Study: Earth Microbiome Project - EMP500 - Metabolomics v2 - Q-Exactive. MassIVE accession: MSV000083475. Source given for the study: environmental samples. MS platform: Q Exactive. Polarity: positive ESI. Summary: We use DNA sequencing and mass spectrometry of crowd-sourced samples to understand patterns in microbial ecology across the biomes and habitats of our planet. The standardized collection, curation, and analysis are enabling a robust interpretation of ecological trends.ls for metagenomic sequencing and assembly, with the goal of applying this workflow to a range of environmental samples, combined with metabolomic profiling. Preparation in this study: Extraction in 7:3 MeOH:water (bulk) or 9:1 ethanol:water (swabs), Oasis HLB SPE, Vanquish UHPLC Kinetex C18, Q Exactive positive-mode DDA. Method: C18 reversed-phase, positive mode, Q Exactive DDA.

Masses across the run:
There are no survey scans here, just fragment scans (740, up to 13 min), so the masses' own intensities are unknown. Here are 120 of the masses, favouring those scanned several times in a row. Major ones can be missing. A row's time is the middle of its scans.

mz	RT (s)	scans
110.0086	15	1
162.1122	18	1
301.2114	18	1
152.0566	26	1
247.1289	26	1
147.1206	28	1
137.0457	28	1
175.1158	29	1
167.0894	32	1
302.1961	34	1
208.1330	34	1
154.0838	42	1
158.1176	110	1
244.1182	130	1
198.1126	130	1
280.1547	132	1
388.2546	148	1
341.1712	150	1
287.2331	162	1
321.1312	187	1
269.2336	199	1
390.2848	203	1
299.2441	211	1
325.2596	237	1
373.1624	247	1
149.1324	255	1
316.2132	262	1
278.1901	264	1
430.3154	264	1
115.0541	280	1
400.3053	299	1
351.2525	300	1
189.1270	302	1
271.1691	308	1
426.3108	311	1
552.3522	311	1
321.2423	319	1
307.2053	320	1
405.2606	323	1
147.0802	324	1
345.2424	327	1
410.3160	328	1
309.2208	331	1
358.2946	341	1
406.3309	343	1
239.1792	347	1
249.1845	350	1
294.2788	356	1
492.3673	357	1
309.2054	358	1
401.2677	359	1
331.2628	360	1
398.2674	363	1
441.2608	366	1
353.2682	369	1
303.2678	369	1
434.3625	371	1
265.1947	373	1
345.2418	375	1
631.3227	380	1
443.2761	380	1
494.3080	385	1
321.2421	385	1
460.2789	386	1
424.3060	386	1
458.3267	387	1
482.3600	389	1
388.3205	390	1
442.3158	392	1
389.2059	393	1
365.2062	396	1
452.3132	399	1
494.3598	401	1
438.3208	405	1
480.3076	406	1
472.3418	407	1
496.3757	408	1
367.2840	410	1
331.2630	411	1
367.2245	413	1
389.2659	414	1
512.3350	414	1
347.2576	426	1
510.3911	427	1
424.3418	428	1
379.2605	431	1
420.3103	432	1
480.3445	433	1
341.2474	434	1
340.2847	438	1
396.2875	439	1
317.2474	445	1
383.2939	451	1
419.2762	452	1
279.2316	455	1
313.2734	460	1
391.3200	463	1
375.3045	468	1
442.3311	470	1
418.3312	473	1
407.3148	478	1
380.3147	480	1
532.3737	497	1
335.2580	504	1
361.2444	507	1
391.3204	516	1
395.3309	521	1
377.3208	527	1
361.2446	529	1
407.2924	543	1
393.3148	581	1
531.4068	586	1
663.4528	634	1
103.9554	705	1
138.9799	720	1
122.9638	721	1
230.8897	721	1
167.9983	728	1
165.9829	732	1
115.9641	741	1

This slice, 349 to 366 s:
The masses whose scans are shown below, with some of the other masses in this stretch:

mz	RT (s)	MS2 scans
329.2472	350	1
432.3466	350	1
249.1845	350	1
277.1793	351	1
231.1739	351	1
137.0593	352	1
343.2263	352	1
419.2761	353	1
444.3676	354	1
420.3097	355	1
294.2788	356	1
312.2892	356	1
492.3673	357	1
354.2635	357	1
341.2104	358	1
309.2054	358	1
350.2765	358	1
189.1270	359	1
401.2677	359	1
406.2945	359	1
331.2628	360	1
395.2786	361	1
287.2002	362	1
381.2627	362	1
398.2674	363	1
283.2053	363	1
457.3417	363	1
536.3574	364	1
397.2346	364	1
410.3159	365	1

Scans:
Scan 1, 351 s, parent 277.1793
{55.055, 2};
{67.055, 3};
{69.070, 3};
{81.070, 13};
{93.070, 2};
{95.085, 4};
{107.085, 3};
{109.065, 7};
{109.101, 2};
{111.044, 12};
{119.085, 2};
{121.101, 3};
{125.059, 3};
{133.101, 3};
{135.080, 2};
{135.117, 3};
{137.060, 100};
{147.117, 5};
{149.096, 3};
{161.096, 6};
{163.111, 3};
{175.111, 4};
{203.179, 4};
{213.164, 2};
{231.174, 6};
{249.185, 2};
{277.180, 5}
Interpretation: Assigned ions: 137.060 C8H9O2+, 81.070 C6H9+. The ion is C17H25O3+. (p = 1.00)

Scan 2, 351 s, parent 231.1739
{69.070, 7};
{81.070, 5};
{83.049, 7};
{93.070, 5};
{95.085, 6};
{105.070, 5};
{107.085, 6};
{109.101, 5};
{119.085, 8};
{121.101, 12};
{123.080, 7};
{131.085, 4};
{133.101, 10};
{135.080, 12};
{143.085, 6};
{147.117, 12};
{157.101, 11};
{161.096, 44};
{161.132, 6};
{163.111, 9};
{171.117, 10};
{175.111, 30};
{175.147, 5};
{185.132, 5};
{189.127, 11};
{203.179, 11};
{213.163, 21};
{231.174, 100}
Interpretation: Peaks explained: 213.163 C16H21+, 175.111 C12H15O+, 161.096 C11H13O+, 121.101 C9H13+. The ion is C16H23O+. (p = 1.00)

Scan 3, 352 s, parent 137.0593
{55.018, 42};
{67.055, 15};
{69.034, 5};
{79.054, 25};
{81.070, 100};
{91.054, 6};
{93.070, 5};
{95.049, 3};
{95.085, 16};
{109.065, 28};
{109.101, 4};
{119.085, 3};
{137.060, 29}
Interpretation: The ion is C8H9O2+. (p = 1.00)

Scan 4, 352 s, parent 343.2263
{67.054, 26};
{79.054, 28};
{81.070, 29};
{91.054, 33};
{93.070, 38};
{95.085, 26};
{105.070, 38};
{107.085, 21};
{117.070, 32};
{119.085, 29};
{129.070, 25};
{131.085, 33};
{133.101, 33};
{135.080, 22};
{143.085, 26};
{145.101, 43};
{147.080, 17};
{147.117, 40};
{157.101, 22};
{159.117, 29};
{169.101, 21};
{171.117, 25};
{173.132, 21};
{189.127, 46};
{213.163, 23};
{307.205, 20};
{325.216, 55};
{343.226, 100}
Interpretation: Assigned ions: 325.216 C22H29O2+, 189.127 C13H17O+. The ion is C22H31O3+. (p = 1.00)

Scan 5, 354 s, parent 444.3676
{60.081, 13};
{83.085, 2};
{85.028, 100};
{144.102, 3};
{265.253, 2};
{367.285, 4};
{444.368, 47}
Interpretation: Lipid: CAR 18:0;O (C25H49NO5, [M+H]+). The places of the oxygens and of any double bond are not determined.

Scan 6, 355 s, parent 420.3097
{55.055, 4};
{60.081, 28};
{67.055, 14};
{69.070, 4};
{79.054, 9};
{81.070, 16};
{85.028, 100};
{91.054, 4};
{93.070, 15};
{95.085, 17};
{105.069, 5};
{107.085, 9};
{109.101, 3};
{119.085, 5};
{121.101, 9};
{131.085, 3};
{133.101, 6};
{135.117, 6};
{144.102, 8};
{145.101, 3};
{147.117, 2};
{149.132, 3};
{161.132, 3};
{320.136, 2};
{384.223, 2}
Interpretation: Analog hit: CAR 20:4 | [M+H]+ | delta -28.0313 | -C2H4. So [M+H]+ of C25H41NO4. Likely change: C2H4 fewer (chain two carbons shorter). The scaffold is a hypothesis.

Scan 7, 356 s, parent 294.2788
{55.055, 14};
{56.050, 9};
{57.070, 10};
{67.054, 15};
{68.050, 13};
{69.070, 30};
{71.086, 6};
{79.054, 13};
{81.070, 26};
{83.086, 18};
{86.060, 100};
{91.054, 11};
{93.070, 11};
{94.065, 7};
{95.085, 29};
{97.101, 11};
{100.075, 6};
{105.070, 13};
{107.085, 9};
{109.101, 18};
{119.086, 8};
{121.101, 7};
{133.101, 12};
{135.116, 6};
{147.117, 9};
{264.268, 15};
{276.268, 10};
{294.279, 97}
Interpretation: Assigned ions: 109.101 C8H13+, 95.085 C7H11+, 86.060 C4H8NO+, 83.086 C6H11+, 81.070 C6H9+, 69.070 C5H9+. The ion is C19H36NO+. (p = 0.99)

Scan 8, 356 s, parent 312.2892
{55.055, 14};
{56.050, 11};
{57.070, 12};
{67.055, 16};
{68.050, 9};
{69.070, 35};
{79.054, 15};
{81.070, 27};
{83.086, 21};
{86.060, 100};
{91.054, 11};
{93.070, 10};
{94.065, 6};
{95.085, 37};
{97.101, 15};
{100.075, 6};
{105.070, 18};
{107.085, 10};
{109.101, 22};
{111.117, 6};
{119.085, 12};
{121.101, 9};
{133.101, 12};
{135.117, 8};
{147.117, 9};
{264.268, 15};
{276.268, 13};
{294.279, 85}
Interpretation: Neutral losses: H2O to 294.279, 2 H2O to 276.268. Tentatively the lipid SPB 19:2;O2 (C19H37NO2, [M+H]+). (p = 0.88)

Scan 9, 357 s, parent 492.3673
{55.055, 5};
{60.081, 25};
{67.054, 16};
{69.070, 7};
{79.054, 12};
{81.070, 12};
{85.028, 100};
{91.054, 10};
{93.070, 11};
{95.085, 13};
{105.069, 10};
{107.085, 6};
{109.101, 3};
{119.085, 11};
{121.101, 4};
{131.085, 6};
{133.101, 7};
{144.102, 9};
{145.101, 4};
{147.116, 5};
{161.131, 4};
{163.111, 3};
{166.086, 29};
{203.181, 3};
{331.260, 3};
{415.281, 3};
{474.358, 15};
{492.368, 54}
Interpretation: Level 3: CAR 22:4;O | C29H49NO5 | [M+H]+.

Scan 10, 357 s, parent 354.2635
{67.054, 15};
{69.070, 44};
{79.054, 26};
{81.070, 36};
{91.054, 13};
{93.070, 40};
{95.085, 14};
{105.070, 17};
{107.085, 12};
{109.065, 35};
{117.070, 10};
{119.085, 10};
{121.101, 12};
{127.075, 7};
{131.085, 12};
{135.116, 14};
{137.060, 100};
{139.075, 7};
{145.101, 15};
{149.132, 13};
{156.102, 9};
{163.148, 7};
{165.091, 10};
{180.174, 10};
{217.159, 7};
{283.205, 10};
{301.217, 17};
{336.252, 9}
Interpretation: Ion C20H36NO4+, likely [M+NH4]+ of C20H32O4; structure open. (p = 0.97)

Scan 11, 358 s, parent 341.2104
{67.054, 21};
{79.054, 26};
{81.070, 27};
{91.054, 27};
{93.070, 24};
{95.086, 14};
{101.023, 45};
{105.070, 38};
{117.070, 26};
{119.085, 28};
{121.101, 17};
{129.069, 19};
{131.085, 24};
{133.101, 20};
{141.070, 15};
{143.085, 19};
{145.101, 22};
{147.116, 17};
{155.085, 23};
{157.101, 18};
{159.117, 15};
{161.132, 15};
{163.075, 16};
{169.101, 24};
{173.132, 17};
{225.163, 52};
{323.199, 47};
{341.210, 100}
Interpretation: The ion is C22H29O3+. (p = 1.00)

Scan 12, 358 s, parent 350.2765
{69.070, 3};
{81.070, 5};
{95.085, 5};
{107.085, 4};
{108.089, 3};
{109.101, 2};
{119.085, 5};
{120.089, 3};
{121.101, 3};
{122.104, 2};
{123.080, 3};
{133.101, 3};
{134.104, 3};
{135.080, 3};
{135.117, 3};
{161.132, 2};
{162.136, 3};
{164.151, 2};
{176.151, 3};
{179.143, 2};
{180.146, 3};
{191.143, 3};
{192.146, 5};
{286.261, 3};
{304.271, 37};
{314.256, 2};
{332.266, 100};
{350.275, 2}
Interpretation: Neutral losses: H2O to 332.266, CH2O2 to 304.271. Ion formula probably C22H37O3+. The selected precursor is its M+1 isotope peak.

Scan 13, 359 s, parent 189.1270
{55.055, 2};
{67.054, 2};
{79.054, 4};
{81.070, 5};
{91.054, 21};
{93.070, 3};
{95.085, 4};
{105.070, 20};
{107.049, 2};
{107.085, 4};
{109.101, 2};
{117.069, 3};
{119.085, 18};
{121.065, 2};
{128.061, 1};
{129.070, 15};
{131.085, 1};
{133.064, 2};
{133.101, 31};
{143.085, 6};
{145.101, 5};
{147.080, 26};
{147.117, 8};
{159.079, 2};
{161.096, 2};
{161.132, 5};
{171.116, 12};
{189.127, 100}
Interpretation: Assigned ions: 147.080 C10H11O+, 133.101 C10H13+, 91.054 C7H7+. The ion is C13H17O+. (p = 1.00)

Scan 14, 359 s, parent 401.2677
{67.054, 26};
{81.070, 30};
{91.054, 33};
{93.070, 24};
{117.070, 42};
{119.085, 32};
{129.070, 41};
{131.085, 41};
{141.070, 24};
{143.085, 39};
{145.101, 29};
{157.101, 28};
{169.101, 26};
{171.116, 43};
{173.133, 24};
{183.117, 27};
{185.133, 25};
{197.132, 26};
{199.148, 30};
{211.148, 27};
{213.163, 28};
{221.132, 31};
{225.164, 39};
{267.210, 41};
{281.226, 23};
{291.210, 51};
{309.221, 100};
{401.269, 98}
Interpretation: Tentatively the lipid MG 22:6;O (C25H38O5, [M+H-H2O]+). (p = 0.63)

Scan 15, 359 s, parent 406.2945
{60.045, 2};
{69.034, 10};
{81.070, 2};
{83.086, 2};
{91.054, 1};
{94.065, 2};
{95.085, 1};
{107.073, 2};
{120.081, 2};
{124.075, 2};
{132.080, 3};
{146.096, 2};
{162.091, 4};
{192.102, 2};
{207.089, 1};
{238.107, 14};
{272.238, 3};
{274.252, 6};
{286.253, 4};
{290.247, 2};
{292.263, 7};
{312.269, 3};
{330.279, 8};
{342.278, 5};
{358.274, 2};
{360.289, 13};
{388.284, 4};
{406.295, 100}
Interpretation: Assigned ions: 360.289 C23H38NO2+, 238.107 C12H16NO4+. The ion is C24H40NO4+. (p = 0.95)

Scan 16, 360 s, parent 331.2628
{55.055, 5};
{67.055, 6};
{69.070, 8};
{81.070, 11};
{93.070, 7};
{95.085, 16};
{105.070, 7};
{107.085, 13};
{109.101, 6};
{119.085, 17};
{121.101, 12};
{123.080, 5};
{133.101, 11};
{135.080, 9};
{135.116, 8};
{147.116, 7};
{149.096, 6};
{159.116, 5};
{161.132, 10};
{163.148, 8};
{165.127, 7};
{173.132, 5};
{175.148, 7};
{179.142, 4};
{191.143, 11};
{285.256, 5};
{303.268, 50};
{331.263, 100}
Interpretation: The ion is C22H35O2+. (p = 1.00)

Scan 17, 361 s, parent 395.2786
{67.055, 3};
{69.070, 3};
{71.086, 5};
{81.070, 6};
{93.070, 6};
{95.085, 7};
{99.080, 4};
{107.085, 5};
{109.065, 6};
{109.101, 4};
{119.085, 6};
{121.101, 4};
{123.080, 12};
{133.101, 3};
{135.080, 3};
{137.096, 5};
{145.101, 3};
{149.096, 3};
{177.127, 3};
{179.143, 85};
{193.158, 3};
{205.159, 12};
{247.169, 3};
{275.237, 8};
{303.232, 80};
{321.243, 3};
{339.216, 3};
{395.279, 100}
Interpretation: Assigned product ions: 303.232 C20H31O2+, 205.159 C14H21O+, 179.143 C12H19O+, 123.080 C8H11O+. The ion is C23H39O5+. (p = 0.94)

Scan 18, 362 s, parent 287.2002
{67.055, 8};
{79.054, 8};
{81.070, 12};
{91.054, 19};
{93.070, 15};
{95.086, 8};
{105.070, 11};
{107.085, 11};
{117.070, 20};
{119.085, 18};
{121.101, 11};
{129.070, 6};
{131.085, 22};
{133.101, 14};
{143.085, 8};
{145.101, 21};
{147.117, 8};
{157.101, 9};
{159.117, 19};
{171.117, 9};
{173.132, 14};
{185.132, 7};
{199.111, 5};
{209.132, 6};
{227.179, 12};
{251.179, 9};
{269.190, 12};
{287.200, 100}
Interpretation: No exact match. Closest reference: FA 20:5;O ([M+H-H2O]+ 301.2162), shifted by -14.0157 (-CH2). That gives C19H27O2+. The formula is firmer than the structure.

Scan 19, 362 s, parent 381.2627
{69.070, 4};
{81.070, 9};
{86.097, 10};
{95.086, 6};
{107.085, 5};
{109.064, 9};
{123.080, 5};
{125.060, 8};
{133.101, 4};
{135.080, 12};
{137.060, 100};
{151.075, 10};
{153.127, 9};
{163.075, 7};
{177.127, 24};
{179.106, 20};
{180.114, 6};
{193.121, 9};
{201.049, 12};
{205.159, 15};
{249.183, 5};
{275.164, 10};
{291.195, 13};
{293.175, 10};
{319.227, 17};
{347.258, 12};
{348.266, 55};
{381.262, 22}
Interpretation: Ion formula probably C22H37O5+. Another ion of the same compound would help confirm this. (p = 0.63)

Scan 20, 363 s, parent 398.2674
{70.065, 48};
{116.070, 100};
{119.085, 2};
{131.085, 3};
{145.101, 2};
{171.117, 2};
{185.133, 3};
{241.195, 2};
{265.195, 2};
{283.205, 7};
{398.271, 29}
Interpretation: Formula only (level 4): ion C25H36NO3+; adduct uncertain.

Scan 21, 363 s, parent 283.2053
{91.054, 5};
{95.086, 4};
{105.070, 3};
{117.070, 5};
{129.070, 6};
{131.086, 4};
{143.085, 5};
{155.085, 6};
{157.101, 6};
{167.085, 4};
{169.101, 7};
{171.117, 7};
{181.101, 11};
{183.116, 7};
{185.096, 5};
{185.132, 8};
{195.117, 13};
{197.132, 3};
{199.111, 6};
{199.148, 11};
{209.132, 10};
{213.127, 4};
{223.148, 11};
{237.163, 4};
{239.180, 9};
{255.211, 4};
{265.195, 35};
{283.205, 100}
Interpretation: Assigned ions: 265.195 C20H25+, 223.148 C17H19+, 209.132 C16H17+, 199.148 C15H19+, 195.117 C15H15+, 181.101 C14H13+. The ion is C20H27O+. (p = 1.00)

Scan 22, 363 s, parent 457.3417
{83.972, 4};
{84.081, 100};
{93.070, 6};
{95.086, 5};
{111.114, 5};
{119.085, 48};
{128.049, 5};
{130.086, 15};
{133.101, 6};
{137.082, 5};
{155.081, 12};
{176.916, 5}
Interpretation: Level 3: C28H44N2O3 | [M+H]+ | FA 22:6 amide of lysine or isomer.

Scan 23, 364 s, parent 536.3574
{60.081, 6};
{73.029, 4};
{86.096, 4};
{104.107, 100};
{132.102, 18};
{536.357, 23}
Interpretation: By mass alone: 132.102 C6H14NO2+, 104.107 C5H14NO+, 60.081 C3H10N+. Often a marker: 104.107 (choline); isomers are possible. Candidate ion formulas, none certain: C30H50NO7+, score 0.88. Top candidate: [M+H]+ of C30H49NO7.

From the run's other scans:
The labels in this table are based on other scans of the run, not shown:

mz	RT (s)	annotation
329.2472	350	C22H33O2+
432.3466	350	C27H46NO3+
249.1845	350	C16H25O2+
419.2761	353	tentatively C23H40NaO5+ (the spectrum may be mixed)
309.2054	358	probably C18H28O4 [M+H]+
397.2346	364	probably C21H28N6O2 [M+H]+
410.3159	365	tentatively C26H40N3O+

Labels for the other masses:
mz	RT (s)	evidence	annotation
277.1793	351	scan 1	C17H25O3+
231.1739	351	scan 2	C16H23O+
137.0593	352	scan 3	C8H9O2+
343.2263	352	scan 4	C22H31O3+
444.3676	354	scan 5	CAR 18:0;O, C25H49NO5 [M+H]+
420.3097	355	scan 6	probably C25H41NO4 [M+H]+
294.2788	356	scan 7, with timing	probably [M+H-H2O]+ of the molecule that gives 312.2892 (tentatively SPB 19:2;O2)
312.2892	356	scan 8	tentatively SPB 19:2;O2, C19H37NO2 [M+H]+
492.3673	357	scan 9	CAR 22:4;O, C29H49NO5 [M+H]+
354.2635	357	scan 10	probably C20H32O4 [M+NH4]+
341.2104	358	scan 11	C22H29O3+
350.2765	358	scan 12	perhaps an isotope peak of C22H37O3+
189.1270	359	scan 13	C13H17O+
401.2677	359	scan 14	tentatively MG 22:6;O, C25H38O5 [M+H-H2O]+
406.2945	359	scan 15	C24H40NO4+
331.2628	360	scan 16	C22H35O2+
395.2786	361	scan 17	C23H39O5+
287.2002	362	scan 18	C19H27O2+
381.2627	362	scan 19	tentatively C22H37O5+
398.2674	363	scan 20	C25H36NO3+
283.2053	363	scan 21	C20H27O+
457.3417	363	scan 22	tentatively FA 22:6 amide of lysine or an isomer, C28H44N2O3 [M+H]+
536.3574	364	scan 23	unassigned

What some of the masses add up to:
- At 356 s, 2 masses probably come from one molecule, tentatively SPB 19:2;O2 (C19H37NO2): 312.2892 [M+H]+ and 294.2788 [M+H-H2O]+.